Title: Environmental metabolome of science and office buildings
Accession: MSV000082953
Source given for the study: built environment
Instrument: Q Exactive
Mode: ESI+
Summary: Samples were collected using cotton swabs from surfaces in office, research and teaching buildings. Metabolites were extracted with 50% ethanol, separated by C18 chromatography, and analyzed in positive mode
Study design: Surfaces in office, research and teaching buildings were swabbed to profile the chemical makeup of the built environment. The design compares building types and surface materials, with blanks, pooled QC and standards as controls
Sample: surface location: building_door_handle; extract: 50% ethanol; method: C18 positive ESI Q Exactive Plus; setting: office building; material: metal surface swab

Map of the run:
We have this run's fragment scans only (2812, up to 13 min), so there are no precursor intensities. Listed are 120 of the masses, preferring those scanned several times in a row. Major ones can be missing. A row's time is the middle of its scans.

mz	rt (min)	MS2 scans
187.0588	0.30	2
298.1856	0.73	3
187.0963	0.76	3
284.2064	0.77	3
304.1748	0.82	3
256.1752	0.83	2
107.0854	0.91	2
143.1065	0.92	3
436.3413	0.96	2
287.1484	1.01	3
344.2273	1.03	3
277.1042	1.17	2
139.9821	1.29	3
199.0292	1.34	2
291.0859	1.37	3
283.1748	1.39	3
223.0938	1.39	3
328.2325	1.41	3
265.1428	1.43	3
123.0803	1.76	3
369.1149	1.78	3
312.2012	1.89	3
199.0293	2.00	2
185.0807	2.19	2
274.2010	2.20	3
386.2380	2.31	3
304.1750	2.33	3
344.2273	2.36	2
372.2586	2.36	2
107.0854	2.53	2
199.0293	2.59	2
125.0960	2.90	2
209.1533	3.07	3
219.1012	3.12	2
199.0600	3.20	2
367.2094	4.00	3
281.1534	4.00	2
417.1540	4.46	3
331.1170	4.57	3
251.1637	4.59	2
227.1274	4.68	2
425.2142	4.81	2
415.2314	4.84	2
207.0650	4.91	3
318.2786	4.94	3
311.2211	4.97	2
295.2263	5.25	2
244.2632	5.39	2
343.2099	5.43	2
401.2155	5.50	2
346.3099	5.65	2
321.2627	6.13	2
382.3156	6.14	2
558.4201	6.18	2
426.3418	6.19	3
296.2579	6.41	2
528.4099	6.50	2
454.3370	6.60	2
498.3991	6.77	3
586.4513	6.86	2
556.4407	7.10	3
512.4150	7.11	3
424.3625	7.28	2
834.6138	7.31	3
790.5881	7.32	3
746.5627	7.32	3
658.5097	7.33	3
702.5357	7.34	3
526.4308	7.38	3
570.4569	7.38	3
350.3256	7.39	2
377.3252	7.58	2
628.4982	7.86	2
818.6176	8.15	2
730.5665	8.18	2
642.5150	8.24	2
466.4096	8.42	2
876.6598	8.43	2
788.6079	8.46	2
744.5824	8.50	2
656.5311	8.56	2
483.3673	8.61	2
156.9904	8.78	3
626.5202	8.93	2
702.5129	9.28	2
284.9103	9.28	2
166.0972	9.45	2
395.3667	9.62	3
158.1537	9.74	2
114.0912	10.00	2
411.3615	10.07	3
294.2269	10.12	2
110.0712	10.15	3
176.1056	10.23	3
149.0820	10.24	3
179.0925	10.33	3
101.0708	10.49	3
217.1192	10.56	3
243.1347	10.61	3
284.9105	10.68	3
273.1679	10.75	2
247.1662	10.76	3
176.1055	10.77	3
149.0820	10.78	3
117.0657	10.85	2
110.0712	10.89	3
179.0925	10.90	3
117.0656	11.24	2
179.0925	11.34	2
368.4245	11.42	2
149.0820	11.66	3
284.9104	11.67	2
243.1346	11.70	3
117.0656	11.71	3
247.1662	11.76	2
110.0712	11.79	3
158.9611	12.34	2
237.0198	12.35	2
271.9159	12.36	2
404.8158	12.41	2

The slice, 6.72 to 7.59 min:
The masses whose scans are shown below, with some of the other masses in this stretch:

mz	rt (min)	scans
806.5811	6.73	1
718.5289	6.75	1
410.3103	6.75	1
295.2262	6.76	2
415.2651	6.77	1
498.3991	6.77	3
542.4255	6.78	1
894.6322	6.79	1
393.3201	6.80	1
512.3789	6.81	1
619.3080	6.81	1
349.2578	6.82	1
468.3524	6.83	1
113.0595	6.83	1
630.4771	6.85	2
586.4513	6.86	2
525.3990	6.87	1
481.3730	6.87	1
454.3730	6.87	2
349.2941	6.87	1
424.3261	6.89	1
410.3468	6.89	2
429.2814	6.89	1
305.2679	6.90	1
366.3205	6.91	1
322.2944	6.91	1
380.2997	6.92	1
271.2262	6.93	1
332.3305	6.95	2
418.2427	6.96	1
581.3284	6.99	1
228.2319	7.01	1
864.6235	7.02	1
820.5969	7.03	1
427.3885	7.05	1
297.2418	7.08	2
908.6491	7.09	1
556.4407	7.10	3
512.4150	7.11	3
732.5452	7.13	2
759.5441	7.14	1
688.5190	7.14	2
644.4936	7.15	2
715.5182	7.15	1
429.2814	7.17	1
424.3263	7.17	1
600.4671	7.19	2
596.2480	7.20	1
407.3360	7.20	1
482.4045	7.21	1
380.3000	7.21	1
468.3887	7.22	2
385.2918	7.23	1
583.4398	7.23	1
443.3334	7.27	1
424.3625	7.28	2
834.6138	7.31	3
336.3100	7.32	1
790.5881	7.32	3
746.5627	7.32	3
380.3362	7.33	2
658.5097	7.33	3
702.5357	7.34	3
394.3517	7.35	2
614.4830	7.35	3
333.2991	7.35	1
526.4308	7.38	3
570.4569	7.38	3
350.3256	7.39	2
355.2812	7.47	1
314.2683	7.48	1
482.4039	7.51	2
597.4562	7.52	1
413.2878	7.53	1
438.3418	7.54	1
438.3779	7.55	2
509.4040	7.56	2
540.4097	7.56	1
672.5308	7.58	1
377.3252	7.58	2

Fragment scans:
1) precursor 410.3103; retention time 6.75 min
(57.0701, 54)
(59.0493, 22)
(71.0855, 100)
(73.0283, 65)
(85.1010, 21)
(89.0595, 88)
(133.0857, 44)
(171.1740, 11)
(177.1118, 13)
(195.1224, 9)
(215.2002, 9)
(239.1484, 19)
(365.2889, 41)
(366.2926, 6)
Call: C20H44NO7+; most likely C20H40O7 as [M+NH4]+. No structure assigned.
Peak assignments: m/z 57.0701 C4H9+; m/z 59.0493 C3H7O+; m/z 71.0855 C5H11+; m/z 73.0283 C3H5O2+; m/z 85.1010 C6H13+; m/z 89.0595 C4H9O2+; m/z 133.0857 C6H13O3+; m/z 171.1740 C11H23O+; m/z 177.1118 C8H17O4+; m/z 195.1224 C8H19O5+; m/z 215.2002 C13H27O2+ loss of C7H17NO5; m/z 239.1484 C10H23O6+ loss of C10H21NO; m/z 365.2889 C19H41O6+ loss of CH3NO

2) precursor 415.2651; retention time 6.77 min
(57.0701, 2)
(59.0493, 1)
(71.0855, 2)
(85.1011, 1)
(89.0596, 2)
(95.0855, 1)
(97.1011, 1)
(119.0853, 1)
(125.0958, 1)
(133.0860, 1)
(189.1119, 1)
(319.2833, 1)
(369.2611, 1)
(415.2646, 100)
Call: Comes out with scan 1, and the two masses fit one molecule, C20H40O7, as [M+NH4]+ there and [M+Na]+ here. The ion is then C20H40NaO7+.
Peak assignments: m/z 57.0701 C4H9+; m/z 59.0493 C3H7O+; m/z 71.0855 C5H11+; m/z 85.1011 C6H13+; m/z 89.0596 C4H9O2+; m/z 95.0855 C7H11+; m/z 97.1011 C7H13+; m/z 119.0853 C9H11+; m/z 125.0958 C8H13O+; m/z 133.0860 C6H13O3+; m/z 189.1119 C9H17O4+; m/z 319.2833 C18H39O4+ loss of C2HNaO3; m/z 369.2611 C19H38NaO5+ loss of CH2O2; m/z 415.2646 precursor

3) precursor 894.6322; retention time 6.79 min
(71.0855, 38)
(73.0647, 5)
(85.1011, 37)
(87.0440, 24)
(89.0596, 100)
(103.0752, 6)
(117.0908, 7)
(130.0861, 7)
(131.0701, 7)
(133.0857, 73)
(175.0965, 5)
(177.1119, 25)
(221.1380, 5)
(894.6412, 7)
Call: Tentatively CCCCCCCCCCCOCCOCCOCCOCCOCCOCCOCCOCCOCCOCCOCCOCCOCCOCCOCCOCCO or a related isomer (C43H88O17, [M+NH4]+).
Peak assignments: m/z 71.0855 C5H11+; m/z 73.0647 C4H9O+; m/z 85.1011 C6H13+; m/z 87.0440 C4H7O2+; m/z 89.0596 C4H9O2+; m/z 103.0752 C5H11O2+; m/z 117.0908 C6H13O2+; m/z 131.0701 C6H11O3+; m/z 133.0857 C6H13O3+; m/z 175.0965 C8H15O4+; m/z 177.1119 C8H17O4+; m/z 221.1380 C10H21O5+; m/z 894.6412 precursor

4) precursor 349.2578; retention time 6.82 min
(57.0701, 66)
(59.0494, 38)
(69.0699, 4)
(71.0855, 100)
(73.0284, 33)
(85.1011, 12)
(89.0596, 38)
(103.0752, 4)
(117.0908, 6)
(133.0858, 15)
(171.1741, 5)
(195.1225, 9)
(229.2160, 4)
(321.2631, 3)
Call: Ranked ion formulas (unconfirmed): C18H37O6+ 0.85. The first would be C18H36O6 as [M+H]+. Under C18H37O6+: assigned product ions: 229.2160 C14H29O2+, 195.1225 C8H19O5+, 171.1741 C11H23O+, 133.0858 C6H13O3+, 117.0908 C6H13O2+, 103.0752 C5H11O2+, 89.0596 C4H9O2+, 85.1011 C6H13+, 73.0284 C3H5O2+, 71.0855 C5H11+, 59.0494 C3H7O+, 57.0701 C4H9+.

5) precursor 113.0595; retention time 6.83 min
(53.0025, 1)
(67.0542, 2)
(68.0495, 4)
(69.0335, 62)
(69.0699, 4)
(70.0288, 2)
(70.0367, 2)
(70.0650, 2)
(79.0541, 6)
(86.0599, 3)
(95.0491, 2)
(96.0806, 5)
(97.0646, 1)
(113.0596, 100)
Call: Tentatively (Hydroxyethyl)methacrylate, C=C(C)C(=O)OCCO (C6H10O3, [M+H-H2O]+).
Peak assignments: m/z 69.0335 C4H5O+ loss of C2H4O; m/z 69.0699 C5H9+ loss of CO2; m/z 113.0596 precursor
Chance of each structure for C6H10O3 [M+H-H2O]+: (Hydroxyethyl)methacrylate, C=C(C)C(=O)OCCO 0.67; not listed 0.33

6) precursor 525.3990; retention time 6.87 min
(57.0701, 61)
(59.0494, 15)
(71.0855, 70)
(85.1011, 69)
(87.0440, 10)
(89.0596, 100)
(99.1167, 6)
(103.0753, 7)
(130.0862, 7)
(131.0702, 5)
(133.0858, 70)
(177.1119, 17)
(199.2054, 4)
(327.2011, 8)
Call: C27H57O9+; most likely C27H56O9 as [M+H]+. No structure assigned.
Peak assignments: m/z 57.0701 C4H9+; m/z 59.0494 C3H7O+; m/z 71.0855 C5H11+; m/z 85.1011 C6H13+; m/z 87.0440 C4H7O2+; m/z 89.0596 C4H9O2+; m/z 99.1167 C7H15+; m/z 103.0753 C5H11O2+; m/z 131.0702 C6H11O3+; m/z 133.0858 C6H13O3+; m/z 177.1119 C8H17O4+; m/z 327.2011 C14H31O8+ loss of C13H26O
Chance of each structure for C27H56O9 [M+H]+: CCCCCCCCCCCOCCOCCOCCOCCOCCOCCOCCOCCO 0.43; not listed 0.57

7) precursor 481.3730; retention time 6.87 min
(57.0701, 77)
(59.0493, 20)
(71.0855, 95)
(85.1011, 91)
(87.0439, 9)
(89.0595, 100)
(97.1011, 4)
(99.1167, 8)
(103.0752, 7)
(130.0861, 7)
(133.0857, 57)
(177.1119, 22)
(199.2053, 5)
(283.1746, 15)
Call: C25H53O8+; most likely C25H52O8 as [M+H]+. No structure assigned.
Peak assignments: m/z 57.0701 C4H9+; m/z 59.0493 C3H7O+; m/z 71.0855 C5H11+; m/z 85.1011 C6H13+; m/z 87.0439 C4H7O2+; m/z 89.0595 C4H9O2+; m/z 97.1011 C7H13+; m/z 99.1167 C7H15+; m/z 103.0752 C5H11O2+; m/z 133.0857 C6H13O3+; m/z 177.1119 C8H17O4+; m/z 199.2053 C13H27O+; m/z 283.1746 C12H27O7+ loss of C13H26O

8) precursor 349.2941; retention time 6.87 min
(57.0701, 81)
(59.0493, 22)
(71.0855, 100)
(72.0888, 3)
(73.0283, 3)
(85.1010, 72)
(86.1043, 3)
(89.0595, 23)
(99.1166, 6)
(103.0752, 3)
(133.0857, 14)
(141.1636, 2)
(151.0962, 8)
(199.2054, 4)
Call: Ion formula C19H41O5+; adduct and structure open.
Peak assignments: m/z 57.0701 C4H9+; m/z 59.0493 C3H7O+; m/z 71.0855 C5H11+; m/z 85.1010 C6H13+; m/z 99.1166 C7H15+; m/z 151.0962 C6H15O4+ loss of C13H26O

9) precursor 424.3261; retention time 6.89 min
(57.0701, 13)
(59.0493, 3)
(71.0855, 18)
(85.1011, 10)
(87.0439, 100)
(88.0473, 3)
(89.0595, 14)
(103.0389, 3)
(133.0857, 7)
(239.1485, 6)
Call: Ion formula probably C21H46NO7+.
Peak assignments: m/z 57.0701 C4H9+; m/z 71.0855 C5H11+; m/z 85.1011 C6H13+; m/z 87.0439 C4H7O2+; m/z 89.0595 C4H9O2+; m/z 133.0857 C6H13O3+; m/z 239.1485 C10H23O6+ loss of C11H23NO

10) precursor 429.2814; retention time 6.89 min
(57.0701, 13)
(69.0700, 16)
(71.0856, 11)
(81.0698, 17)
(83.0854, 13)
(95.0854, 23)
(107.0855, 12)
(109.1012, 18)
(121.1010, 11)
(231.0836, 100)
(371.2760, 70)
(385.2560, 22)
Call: Small ions: 121.1010 C9H13+, 109.1012 C8H13+, 107.0855 C8H11+, 95.0854 C7H11+, 83.0854 C6H11+, 81.0698 C6H9+, 71.0856 C5H11+, 69.0700 C5H9+, 57.0701 C4H9+. Ranked ion formulas (unconfirmed): C21H42NaO7+ 0.47; C27H41O2S+ 0.21.

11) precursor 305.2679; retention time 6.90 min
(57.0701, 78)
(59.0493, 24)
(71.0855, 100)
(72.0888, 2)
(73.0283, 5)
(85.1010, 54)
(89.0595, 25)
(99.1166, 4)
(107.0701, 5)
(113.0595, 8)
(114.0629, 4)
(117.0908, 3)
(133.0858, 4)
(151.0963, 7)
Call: Level 3: related to the [M+H]+ ion of Triethylene Glycol Monododecyl Ether, CCCCCCCCCCCCOCCOCCOCCO, with -CH2 (-14.0157 Da). 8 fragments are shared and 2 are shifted. So [M+H]+ of C17H36O4. The link is tentative.
Peak assignments: m/z 57.0701 C4H9+; m/z 59.0493 C3H7O+; m/z 71.0855 C5H11+; m/z 85.1010 C6H13+; m/z 99.1166 C7H15+; m/z 107.0701 C4H11O3+ loss of C13H26O; m/z 151.0963 C6H15O4+ loss of C11H22

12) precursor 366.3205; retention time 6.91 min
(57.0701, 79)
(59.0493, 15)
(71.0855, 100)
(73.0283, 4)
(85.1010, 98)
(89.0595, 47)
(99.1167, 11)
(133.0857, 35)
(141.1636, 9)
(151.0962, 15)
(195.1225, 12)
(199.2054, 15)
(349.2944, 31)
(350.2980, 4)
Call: C19H44NO5+; most likely C19H40O5 as [M+NH4]+. No structure assigned.
Peak assignments: m/z 57.0701 C4H9+; m/z 59.0493 C3H7O+; m/z 71.0855 C5H11+; m/z 73.0283 C3H5O2+; m/z 85.1010 C6H13+; m/z 99.1167 C7H15+; m/z 141.1636 C10H21+; m/z 151.0962 C6H15O4+; m/z 195.1225 C8H19O5+ loss of C11H25N; m/z 199.2054 C13H27O+; m/z 349.2944 C19H41O5+ loss of NH3

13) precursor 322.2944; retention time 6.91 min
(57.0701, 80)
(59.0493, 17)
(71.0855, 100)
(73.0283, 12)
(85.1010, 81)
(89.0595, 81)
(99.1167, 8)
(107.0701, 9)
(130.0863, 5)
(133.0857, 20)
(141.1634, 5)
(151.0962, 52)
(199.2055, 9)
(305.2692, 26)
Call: Appears at about the same time as scan 11, and the two masses fit one molecule, C17H36O4, as [M+H]+ there and [M+NH4]+ here. [M+NH4]+ of C17H36O4; probably 2-[2-(2-undecoxyethoxy)ethoxy]ethanol, CCCCCCCCCCCOCCOCCOCCO or a near isomer. Likely class: Organooxygen compounds.
Peak assignments: m/z 57.0701 C4H9+; m/z 59.0493 C3H7O+; m/z 71.0855 C5H11+; m/z 73.0283 C3H5O2+; m/z 85.1010 C6H13+; m/z 99.1167 C7H15+; m/z 107.0701 C4H11O3+; m/z 141.1634 C10H21+; m/z 151.0962 C6H15O4+ loss of C11H25N; m/z 305.2692 C17H37O4+ loss of NH3

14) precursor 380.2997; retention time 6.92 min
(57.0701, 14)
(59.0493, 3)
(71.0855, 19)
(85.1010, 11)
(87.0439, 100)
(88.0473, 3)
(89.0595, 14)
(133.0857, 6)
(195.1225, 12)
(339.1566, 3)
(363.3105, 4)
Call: C19H42NO6+; most likely C19H38O6 as [M+NH4]+. No structure assigned.
Peak assignments: m/z 57.0701 C4H9+; m/z 71.0855 C5H11+; m/z 85.1010 C6H13+; m/z 87.0439 C4H7O2+; m/z 89.0595 C4H9O2+; m/z 133.0857 C6H13O3+; m/z 195.1225 C8H19O5+ loss of C11H23NO

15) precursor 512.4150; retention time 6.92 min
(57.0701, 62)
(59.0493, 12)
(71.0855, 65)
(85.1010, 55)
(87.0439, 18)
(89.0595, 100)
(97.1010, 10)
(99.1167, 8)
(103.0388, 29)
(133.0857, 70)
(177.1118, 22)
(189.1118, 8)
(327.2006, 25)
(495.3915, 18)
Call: Ion formula C26H58NO8+; adduct and structure open.
Peak assignments: m/z 57.0701 C4H9+; m/z 59.0493 C3H7O+; m/z 71.0855 C5H11+; m/z 85.1010 C6H13+; m/z 87.0439 C4H7O2+; m/z 89.0595 C4H9O2+; m/z 97.1010 C7H13+; m/z 99.1167 C7H15+; m/z 103.0388 C4H7O3+; m/z 133.0857 C6H13O3+; m/z 177.1118 C8H17O4+; m/z 189.1118 C9H17O4+; m/z 327.2006 C14H31O8+ loss of C12H27N

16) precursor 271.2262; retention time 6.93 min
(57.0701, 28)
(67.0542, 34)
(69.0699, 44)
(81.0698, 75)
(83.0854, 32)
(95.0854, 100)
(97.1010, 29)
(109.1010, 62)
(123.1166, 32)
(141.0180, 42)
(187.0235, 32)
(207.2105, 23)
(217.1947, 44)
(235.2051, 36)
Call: Level 3: related to the [M+H-H2O]+ ion of 8-hydroxy-8-(3-octyloxiran-2-yl)octanoic acid, CCCCCCCCC1OC1C(O)CCCCCCC(=O)O, with -C2H2 (-26.0157 Da). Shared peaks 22, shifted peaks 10. That gives C16H31O3+. The scaffold is a hypothesis.
Peak assignments: m/z 57.0701 C4H9+; m/z 67.0542 C5H7+; m/z 69.0699 C5H9+; m/z 81.0698 C6H9+ loss of C10H22O3; m/z 83.0854 C6H11+ loss of C10H20O3; m/z 95.0854 C7H11+ loss of C9H20O3; m/z 97.1010 C7H13+ loss of C9H18O3; m/z 109.1010 C8H13+ loss of C8H18O3; m/z 123.1166 C9H15+ loss of C7H16O3; m/z 207.2105 C15H27+ loss of CH2O2 + H2O; m/z 217.1947 C16H25+ loss of 3 H2O; m/z 235.2051 C16H27O+ loss of 2 H2O

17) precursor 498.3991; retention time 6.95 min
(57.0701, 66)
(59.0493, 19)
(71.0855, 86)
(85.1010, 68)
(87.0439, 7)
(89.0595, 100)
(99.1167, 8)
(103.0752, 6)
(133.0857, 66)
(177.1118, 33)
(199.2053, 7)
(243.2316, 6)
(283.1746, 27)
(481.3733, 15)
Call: Tentatively CCCCCCCCCCCOCCOCCOCCOCCOCCOCCOCCO or a related isomer (C25H52O8, [M+NH4]+). Likely class: Organooxygen compounds.
Peak assignments: m/z 57.0701 C4H9+; m/z 59.0493 C3H7O+; m/z 71.0855 C5H11+; m/z 85.1010 C6H13+; m/z 87.0439 C4H7O2+; m/z 89.0595 C4H9O2+; m/z 99.1167 C7H15+; m/z 103.0752 C5H11O2+; m/z 133.0857 C6H13O3+; m/z 177.1118 C8H17O4+; m/z 199.2053 C13H27O+; m/z 243.2316 C15H31O2+; m/z 283.1746 C12H27O7+; m/z 481.3733 C25H53O8+ loss of NH3

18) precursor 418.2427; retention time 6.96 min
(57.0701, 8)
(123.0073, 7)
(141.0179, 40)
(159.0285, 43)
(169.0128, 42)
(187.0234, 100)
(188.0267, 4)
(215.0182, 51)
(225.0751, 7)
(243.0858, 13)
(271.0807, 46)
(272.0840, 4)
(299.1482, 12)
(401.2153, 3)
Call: C20H36NO8+; most likely C20H32O8 as [M+NH4]+. No structure assigned.
Peak assignments: m/z 57.0701 C4H9+; m/z 141.0179 C6H5O4+; m/z 159.0285 C6H7O5+; m/z 169.0128 C7H5O5+; m/z 187.0234 C7H7O6+; m/z 215.0182 C8H7O7+; m/z 225.0751 C11H13O5+; m/z 243.0858 C11H15O6+ loss of C9H21NO2; m/z 299.1482 C15H23O6+ loss of C5H13NO2

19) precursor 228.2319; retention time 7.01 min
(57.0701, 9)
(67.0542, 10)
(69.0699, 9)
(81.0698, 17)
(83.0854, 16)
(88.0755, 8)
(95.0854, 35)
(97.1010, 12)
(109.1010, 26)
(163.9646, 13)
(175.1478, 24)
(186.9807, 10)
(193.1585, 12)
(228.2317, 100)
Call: C14H30NO+; most likely C14H29NO as [M+H]+. No structure assigned.
Peak assignments: m/z 57.0701 C4H9+ loss of C10H21NO; m/z 67.0542 C5H7+; m/z 69.0699 C5H9+ loss of C9H21NO; m/z 81.0698 C6H9+; m/z 83.0854 C6H11+ loss of C8H19NO; m/z 88.0755 C4H10NO+ loss of C10H20; m/z 95.0854 C7H11+; m/z 97.1010 C7H13+ loss of C7H17NO; m/z 109.1010 C8H13+; m/z 228.2317 precursor
Chance of each structure for C14H29NO [M+H]+: 2-aminotetradec-3-en-1-ol, CCCCCCCCCCC=CC(N)CO 0.27; not listed 0.73

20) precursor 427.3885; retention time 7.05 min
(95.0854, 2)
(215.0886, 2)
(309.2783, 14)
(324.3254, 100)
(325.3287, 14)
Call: Tentatively carboxymethyl-dimethyl-[3-(octadecanoylamino)propyl]azanium, CCCCCCCCCCCCCCCCCC(=O)NCCC[N+](C)(C)CC(=O)[O-] or a related isomer (C25H50N2O3, [M+H]+).
Peak assignments: m/z 309.2783 C20H37O2+ loss of C5H14N2O; m/z 324.3254 C21H42NO+ loss of C4H9NO2

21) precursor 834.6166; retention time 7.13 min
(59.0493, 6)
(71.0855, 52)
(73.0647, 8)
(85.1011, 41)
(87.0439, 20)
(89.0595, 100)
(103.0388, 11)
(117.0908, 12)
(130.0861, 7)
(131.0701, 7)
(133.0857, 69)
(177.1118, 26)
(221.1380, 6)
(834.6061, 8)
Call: Tentatively CCCCCCCCCCCCCOCCOCCOCCOCCOCCOCCOCCOCCOCCOCCOCCOCCOCCOCCO or a related isomer (C41H84O15, [M+NH4]+). Likely class: Organooxygen compounds.
Peak assignments: m/z 59.0493 C3H7O+; m/z 71.0855 C5H11+; m/z 73.0647 C4H9O+; m/z 85.1011 C6H13+; m/z 87.0439 C4H7O2+; m/z 89.0595 C4H9O2+; m/z 103.0388 C4H7O3+; m/z 117.0908 C6H13O2+; m/z 131.0701 C6H11O3+; m/z 133.0857 C6H13O3+; m/z 177.1118 C8H17O4+; m/z 221.1380 C10H21O5+; m/z 834.6061 precursor
Chance of each structure for C41H84O15 [M+NH4]+: CCCCCCCCCCCCCOCCOCCOCCOCCOCCOCCOCCOCCOCCOCCOCCOCCOCCOCCO 0.15; CCCCCCCCCCOCC(C)OCC(C)OCC(C)OCCOCCOCCOCCOCCOCCOCCOCCOCCOCCOCCO (in silico) 0.10; not listed 0.75

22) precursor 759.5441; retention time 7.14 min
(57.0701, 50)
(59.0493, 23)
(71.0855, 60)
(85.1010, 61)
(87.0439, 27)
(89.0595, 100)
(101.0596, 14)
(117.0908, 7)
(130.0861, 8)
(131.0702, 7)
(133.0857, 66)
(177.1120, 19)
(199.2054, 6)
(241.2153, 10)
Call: Tentatively CCCCCCCCCCCCOCCOCCOCCOCCOCCOCCOCCOCCOCCOCCOCCOCCOCCO or a related isomer (C38H78O14, [M+H]+).
Peak assignments: m/z 57.0701 C4H9+; m/z 59.0493 C3H7O+; m/z 71.0855 C5H11+; m/z 85.1010 C6H13+; m/z 87.0439 C4H7O2+; m/z 89.0595 C4H9O2+; m/z 101.0596 C5H9O2+; m/z 117.0908 C6H13O2+; m/z 131.0702 C6H11O3+; m/z 133.0857 C6H13O3+; m/z 177.1120 C8H17O4+; m/z 199.2054 C13H27O+; m/z 241.2153 C15H29O2+

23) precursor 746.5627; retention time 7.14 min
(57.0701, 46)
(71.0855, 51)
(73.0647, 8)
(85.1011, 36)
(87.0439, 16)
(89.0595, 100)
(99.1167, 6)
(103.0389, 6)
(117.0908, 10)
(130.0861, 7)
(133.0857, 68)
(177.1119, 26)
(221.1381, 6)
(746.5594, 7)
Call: C37H80NO13+; most likely C37H76O13 as [M+NH4]+. No structure assigned. Likely class: Organooxygen compounds.
Peak assignments: m/z 57.0701 C4H9+; m/z 71.0855 C5H11+; m/z 73.0647 C4H9O+; m/z 85.1011 C6H13+; m/z 87.0439 C4H7O2+; m/z 89.0595 C4H9O2+; m/z 99.1167 C7H15+; m/z 103.0389 C4H7O3+; m/z 117.0908 C6H13O2+; m/z 133.0857 C6H13O3+; m/z 177.1119 C8H17O4+; m/z 221.1381 C10H21O5+; m/z 746.5594 precursor

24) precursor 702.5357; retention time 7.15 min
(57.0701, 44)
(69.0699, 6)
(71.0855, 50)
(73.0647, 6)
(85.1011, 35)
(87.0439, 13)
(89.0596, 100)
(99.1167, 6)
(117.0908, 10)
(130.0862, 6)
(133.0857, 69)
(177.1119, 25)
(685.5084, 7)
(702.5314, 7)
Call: C35H76NO12+; most likely C35H72O12 as [M+NH4]+. No structure assigned.
Peak assignments: m/z 57.0701 C4H9+; m/z 69.0699 C5H9+; m/z 71.0855 C5H11+; m/z 73.0647 C4H9O+; m/z 85.1011 C6H13+; m/z 87.0439 C4H7O2+; m/z 89.0596 C4H9O2+; m/z 99.1167 C7H15+; m/z 117.0908 C6H13O2+; m/z 133.0857 C6H13O3+; m/z 177.1119 C8H17O4+; m/z 685.5084 C35H73O12+ loss of NH3; m/z 702.5314 precursor

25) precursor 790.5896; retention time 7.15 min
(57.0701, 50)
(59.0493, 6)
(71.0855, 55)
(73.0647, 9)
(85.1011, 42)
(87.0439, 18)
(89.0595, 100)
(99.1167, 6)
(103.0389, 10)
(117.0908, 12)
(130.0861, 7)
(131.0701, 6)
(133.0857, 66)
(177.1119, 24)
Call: C39H84NO14+; most likely C39H80O14 as [M+NH4]+. No structure assigned.
Peak assignments: m/z 57.0701 C4H9+; m/z 59.0493 C3H7O+; m/z 71.0855 C5H11+; m/z 73.0647 C4H9O+; m/z 85.1011 C6H13+; m/z 87.0439 C4H7O2+; m/z 89.0595 C4H9O2+; m/z 99.1167 C7H15+; m/z 103.0389 C4H7O3+; m/z 117.0908 C6H13O2+; m/z 131.0701 C6H11O3+; m/z 133.0857 C6H13O3+; m/z 177.1119 C8H17O4+
Chance of each structure for C39H80O14 [M+NH4]+: CCCCCCCCCCCCCOCCOCCOCCOCCOCCOCCOCCOCCOCCOCCOCCOCCOCCO 0.26; CC(C)CCCCCCCCCCOCCOCCOCCOCCOCCOCCOCCOCCOCCOCCOCCOCCOCCO 0.05; not listed 0.69

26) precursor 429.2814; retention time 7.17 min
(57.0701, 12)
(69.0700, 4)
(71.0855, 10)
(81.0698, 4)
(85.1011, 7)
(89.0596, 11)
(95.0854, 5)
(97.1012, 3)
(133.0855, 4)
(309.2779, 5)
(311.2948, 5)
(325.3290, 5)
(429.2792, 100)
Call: C21H42NaO7+; most likely C21H42O7 as [M+Na]+. No structure assigned. This ion alone may not settle the call.
Peak assignments: m/z 57.0701 C4H9+; m/z 69.0700 C5H9+; m/z 71.0855 C5H11+; m/z 81.0698 C6H9+; m/z 85.1011 C6H13+; m/z 89.0596 C4H9O2+; m/z 95.0854 C7H11+; m/z 97.1012 C7H13+; m/z 133.0855 C6H13O3+; m/z 309.2779 C20H37O2+; m/z 311.2948 C20H39O2+ loss of CH3NaO5; m/z 429.2792 precursor

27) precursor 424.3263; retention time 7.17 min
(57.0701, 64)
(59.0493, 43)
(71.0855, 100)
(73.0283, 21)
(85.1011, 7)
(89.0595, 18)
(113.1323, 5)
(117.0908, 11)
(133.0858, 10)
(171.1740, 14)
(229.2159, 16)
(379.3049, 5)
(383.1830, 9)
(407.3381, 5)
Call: Elutes with scan 26, and together they fit one molecule, C21H42O7, as [M+Na]+ there and [M+NH4]+ here. That would make the ion C21H46NO7+.
Peak assignments: m/z 57.0701 C4H9+; m/z 59.0493 C3H7O+; m/z 71.0855 C5H11+; m/z 73.0283 C3H5O2+; m/z 85.1011 C6H13+; m/z 89.0595 C4H9O2+; m/z 113.1323 C8H17+; m/z 117.0908 C6H13O2+; m/z 133.0858 C6H13O3+; m/z 171.1740 C11H23O+; m/z 229.2159 C14H29O2+ loss of C7H17NO5; m/z 379.3049 C20H43O6+ loss of CH3NO

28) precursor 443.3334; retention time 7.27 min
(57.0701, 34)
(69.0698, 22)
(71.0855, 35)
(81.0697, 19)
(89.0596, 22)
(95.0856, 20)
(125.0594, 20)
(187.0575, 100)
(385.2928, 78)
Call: Small ions: 125.0594 C7H9O2+, 95.0856 C7H11+, 89.0596 C4H9O2+, 81.0697 C6H9+, 71.0855 C5H11+, 69.0698 C5H9+, 57.0701 C4H9+.

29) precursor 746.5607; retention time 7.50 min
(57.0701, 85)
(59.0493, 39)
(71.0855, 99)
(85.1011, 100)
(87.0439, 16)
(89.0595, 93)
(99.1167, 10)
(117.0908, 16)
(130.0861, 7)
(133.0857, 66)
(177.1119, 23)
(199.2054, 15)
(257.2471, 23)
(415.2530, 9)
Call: C37H80NO13+; most likely C37H76O13 as [M+NH4]+. No structure assigned.
Peak assignments: m/z 57.0701 C4H9+; m/z 59.0493 C3H7O+; m/z 71.0855 C5H11+; m/z 85.1011 C6H13+; m/z 87.0439 C4H7O2+; m/z 89.0595 C4H9O2+; m/z 99.1167 C7H15+; m/z 117.0908 C6H13O2+; m/z 133.0857 C6H13O3+; m/z 177.1119 C8H17O4+; m/z 199.2054 C13H27O+; m/z 257.2471 C16H33O2+; m/z 415.2530 C18H39O10+
Chance of each structure for C37H76O13 [M+NH4]+: CCCCCCCCCCOCC(C)OCC(C)OCC(C)OCCOCCOCCOCCOCCOCCOCCOCCOCCO (in silico) 0.18; not listed 0.82

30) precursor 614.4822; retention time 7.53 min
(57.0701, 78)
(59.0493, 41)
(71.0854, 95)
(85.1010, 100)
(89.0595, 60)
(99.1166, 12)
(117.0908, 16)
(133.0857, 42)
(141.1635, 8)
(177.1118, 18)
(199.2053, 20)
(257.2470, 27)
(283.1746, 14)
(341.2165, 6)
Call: Tentatively CCCCCCCCCCOCC(C)OCC(C)OCC(C)OCCOCCOCCOCCOCCOCCO or a related isomer (C31H64O10, [M+NH4]+).
Peak assignments: m/z 57.0701 C4H9+; m/z 59.0493 C3H7O+; m/z 71.0854 C5H11+; m/z 85.1010 C6H13+; m/z 89.0595 C4H9O2+; m/z 99.1166 C7H15+; m/z 117.0908 C6H13O2+; m/z 133.0857 C6H13O3+; m/z 141.1635 C10H21+; m/z 177.1118 C8H17O4+; m/z 199.2053 C13H27O+; m/z 257.2470 C16H33O2+; m/z 283.1746 C12H27O7+; m/z 341.2165 C15H33O8+

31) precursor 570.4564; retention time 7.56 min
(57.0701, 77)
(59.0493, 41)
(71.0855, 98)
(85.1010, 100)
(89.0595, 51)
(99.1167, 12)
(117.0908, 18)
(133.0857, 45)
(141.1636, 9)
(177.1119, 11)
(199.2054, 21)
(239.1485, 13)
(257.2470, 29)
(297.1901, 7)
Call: C29H64NO9+; most likely C29H60O9 as [M+NH4]+. No structure assigned.
Peak assignments: m/z 57.0701 C4H9+; m/z 59.0493 C3H7O+; m/z 71.0855 C5H11+; m/z 85.1010 C6H13+; m/z 89.0595 C4H9O2+; m/z 99.1167 C7H15+; m/z 117.0908 C6H13O2+; m/z 133.0857 C6H13O3+; m/z 141.1636 C10H21+; m/z 177.1119 C8H17O4+; m/z 199.2054 C13H27O+; m/z 239.1485 C10H23O6+; m/z 257.2470 C16H33O2+; m/z 297.1901 C13H29O7+
Chance of each structure for C29H60O9 [M+NH4]+: CCCCCCCCCCOCC(C)OCC(C)OCC(C)OCCOCCOCCOCCOCCO (in silico) 0.21; not listed 0.79

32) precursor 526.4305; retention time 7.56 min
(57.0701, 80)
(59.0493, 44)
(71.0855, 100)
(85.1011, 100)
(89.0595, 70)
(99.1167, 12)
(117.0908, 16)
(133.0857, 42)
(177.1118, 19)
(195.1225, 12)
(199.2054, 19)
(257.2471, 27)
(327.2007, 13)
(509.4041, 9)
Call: C27H60NO8+; most likely C27H56O8 as [M+NH4]+. No structure assigned.
Peak assignments: m/z 57.0701 C4H9+; m/z 59.0493 C3H7O+; m/z 71.0855 C5H11+; m/z 85.1011 C6H13+; m/z 99.1167 C7H15+; m/z 117.0908 C6H13O2+; m/z 195.1225 C8H19O5+; m/z 199.2054 C13H27O+; m/z 257.2471 C16H33O2+; m/z 327.2007 C14H31O8+ loss of C13H29N; m/z 509.4041 C27H57O8+ loss of NH3
Chance of each structure for C27H56O8 [M+NH4]+: CCCCCCCCCCOCC(C)OCC(C)OCC(C)OCCOCCOCCOCCO (in silico) 0.18; not listed 0.82

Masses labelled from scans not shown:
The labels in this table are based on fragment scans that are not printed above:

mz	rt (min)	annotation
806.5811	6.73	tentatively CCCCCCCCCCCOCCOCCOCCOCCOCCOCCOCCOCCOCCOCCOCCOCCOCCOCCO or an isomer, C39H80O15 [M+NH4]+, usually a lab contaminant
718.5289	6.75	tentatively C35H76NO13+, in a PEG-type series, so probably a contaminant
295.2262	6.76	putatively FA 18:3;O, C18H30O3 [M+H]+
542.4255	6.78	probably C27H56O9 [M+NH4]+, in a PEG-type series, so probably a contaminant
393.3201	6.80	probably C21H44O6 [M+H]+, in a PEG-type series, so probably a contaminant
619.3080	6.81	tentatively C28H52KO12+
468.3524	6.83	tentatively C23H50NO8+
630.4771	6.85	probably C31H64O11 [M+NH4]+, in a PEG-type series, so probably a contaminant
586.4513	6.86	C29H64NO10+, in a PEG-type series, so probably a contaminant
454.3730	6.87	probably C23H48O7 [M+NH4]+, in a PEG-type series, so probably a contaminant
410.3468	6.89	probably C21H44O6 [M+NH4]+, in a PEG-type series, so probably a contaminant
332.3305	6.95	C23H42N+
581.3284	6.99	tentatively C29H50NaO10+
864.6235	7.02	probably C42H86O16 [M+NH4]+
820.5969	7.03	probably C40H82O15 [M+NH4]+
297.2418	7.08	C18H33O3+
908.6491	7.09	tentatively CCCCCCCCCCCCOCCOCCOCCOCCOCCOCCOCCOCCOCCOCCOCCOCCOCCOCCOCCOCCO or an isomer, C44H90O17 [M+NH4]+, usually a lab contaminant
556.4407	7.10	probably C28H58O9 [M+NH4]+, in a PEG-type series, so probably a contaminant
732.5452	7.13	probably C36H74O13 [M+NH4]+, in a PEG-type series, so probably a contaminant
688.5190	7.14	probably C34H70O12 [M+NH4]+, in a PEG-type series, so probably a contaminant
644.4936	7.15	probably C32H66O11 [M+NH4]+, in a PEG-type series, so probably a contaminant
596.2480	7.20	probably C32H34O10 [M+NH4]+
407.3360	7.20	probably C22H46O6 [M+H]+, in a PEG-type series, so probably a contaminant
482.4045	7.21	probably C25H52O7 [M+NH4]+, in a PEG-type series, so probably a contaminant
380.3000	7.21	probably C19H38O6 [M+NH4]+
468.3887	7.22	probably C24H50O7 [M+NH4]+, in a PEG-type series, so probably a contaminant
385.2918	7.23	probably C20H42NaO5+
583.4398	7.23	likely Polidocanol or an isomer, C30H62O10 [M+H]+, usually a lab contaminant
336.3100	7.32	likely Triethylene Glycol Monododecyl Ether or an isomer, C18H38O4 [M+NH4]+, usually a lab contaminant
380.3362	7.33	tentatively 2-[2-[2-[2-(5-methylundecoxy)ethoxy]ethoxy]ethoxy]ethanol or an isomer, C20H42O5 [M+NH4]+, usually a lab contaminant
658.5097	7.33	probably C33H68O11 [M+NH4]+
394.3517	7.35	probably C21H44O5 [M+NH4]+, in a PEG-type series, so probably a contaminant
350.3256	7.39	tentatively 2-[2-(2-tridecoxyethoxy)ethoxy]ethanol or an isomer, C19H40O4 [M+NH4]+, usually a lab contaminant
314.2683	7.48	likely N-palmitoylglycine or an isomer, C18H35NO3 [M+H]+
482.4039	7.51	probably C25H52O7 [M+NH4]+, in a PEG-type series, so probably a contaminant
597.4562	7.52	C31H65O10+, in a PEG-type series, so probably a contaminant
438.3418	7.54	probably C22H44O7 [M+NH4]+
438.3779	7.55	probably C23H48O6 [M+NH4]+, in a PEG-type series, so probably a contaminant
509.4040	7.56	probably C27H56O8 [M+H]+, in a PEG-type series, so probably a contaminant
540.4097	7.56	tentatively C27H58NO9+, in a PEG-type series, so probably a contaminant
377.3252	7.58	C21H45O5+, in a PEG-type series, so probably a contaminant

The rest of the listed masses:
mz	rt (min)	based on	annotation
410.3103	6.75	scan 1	probably C20H40O7 [M+NH4]+, in a PEG-type series, so probably a contaminant
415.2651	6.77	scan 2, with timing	probably [M+Na]+ of the molecule that gives 410.3103 (C20H40O7), in a PEG-type series, so probably a contaminant
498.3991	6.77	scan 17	tentatively CCCCCCCCCCCOCCOCCOCCOCCOCCOCCOCCO or an isomer, C25H52O8 [M+NH4]+, usually a lab contaminant
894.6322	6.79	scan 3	tentatively CCCCCCCCCCCOCCOCCOCCOCCOCCOCCOCCOCCOCCOCCOCCOCCOCCOCCOCCOCCO or an isomer, C43H88O17 [M+NH4]+, usually a lab contaminant
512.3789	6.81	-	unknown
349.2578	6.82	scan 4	unknown
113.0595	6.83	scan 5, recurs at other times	tentatively (Hydroxyethyl)methacrylate, C6H10O3 [M+H-H2O]+, usually a lab contaminant (perhaps background, or a peak's tail)
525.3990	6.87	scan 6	probably C27H56O9 [M+H]+, in a PEG-type series, so probably a contaminant
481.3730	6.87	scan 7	probably C25H52O8 [M+H]+, in a PEG-type series, so probably a contaminant
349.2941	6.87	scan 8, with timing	probably [M+H]+ of the molecule that gives 366.3205 (C19H40O5), in a PEG-type series, so probably a contaminant
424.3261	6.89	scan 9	tentatively C21H46NO7+
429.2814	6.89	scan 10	unknown
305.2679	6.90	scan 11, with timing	probably [M+H]+ of the molecule that gives 322.2944 (likely 2-[2-(2-undecoxyethoxy)ethoxy]ethanol or an isomer), usually a lab contaminant
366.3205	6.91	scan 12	probably C19H40O5 [M+NH4]+, in a PEG-type series, so probably a contaminant
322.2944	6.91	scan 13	likely 2-[2-(2-undecoxyethoxy)ethoxy]ethanol or an isomer, C17H36O4 [M+NH4]+, usually a lab contaminant
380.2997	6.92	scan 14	probably C19H38O6 [M+NH4]+
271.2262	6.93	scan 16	C16H31O3+
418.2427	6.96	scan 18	probably C20H32O8 [M+NH4]+
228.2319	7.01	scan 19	probably C14H29NO [M+H]+
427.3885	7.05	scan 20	tentatively carboxymethyl-dimethyl-[3-(octadecanoylamino)propyl]azanium or an isomer, C25H50N2O3 [M+H]+, usually a lab contaminant
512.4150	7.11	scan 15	C26H58NO8+, in a PEG-type series, so probably a contaminant
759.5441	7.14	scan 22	tentatively CCCCCCCCCCCCOCCOCCOCCOCCOCCOCCOCCOCCOCCOCCOCCOCCOCCO or an isomer, C38H78O14 [M+H]+, usually a lab contaminant
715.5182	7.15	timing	probably [M+H]+ of the molecule that gives 732.5452 (C36H74O13), in a PEG-type series, so probably a contaminant
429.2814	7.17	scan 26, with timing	probably [M+Na]+ of the molecule that gives 424.3263 (C21H42O7)
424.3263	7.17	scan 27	probably C21H42O7 [M+NH4]+
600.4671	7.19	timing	probably [M+NH4]+ of the molecule that gives 583.4398 (likely Polidocanol or an isomer), usually a lab contaminant
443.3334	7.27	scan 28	unknown
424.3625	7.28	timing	probably [M+NH4]+ of the molecule that gives 407.3360 (C22H46O6), in a PEG-type series, so probably a contaminant
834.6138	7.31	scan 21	tentatively CCCCCCCCCCCCCOCCOCCOCCOCCOCCOCCOCCOCCOCCOCCOCCOCCOCCOCCO or an isomer, C41H84O15 [M+NH4]+, usually a lab contaminant
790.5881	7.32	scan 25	probably C39H80O14 [M+NH4]+
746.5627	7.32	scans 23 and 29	probably C37H76O13 [M+NH4]+
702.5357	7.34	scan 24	probably C35H72O12 [M+NH4]+
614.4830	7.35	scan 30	tentatively CCCCCCCCCCOCC(C)OCC(C)OCC(C)OCCOCCOCCOCCOCCOCCO or an isomer, C31H64O10 [M+NH4]+, usually a lab contaminant
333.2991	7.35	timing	probably [M+H]+ of the molecule that gives 350.3256 (tentatively 2-[2-(2-tridecoxyethoxy)ethoxy]ethanol or an isomer), usually a lab contaminant
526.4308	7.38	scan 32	probably C27H56O8 [M+NH4]+, in a PEG-type series, so probably a contaminant
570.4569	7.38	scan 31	probably C29H60O9 [M+NH4]+, in a PEG-type series, so probably a contaminant
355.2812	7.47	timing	probably [M+Na]+ of the molecule that gives 350.3256 (tentatively 2-[2-(2-tridecoxyethoxy)ethoxy]ethanol or an isomer), usually a lab contaminant
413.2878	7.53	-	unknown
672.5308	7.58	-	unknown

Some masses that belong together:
- At 6.75 min, 2 masses probably come from one molecule, C20H40O7, in a PEG-type series, so probably a contaminant: 410.3103 [M+NH4]+ and 415.2651 [M+Na]+.
- At 6.91 min, 2 masses probably come from one molecule, C19H40O5, in a PEG-type series, so probably a contaminant: 366.3205 [M+NH4]+ and 349.2941 [M+H]+.
- At 6.91 min, 2 masses probably come from one molecule, likely 2-[2-(2-undecoxyethoxy)ethoxy]ethanol or an isomer (C17H36O4), usually a lab contaminant: 322.2944 [M+NH4]+ and 305.2679 [M+H]+.
- At 7.13 min, 2 masses probably come from one molecule, C36H74O13, in a PEG-type series, so probably a contaminant: 732.5452 [M+NH4]+ and 715.5182 [M+H]+.
- At 7.17 min, 2 masses probably come from one molecule, C21H42O7: 424.3263 [M+NH4]+ and 429.2814 [M+Na]+.
- At 7.20 min, 2 masses probably come from one molecule, C22H46O6, in a PEG-type series, so probably a contaminant: 407.3360 [M+H]+ and 424.3625 [M+NH4]+.
- At 7.23 min, 2 masses probably come from one molecule, likely Polidocanol or an isomer (C30H62O10), usually a lab contaminant: 583.4398 [M+H]+ and 600.4671 [M+NH4]+.
- At 7.39 min, 3 masses probably come from one molecule, tentatively 2-[2-(2-tridecoxyethoxy)ethoxy]ethanol or an isomer (C19H40O4), usually a lab contaminant: 350.3256 [M+NH4]+, 333.2991 [M+H]+ and 355.2812 [M+Na]+.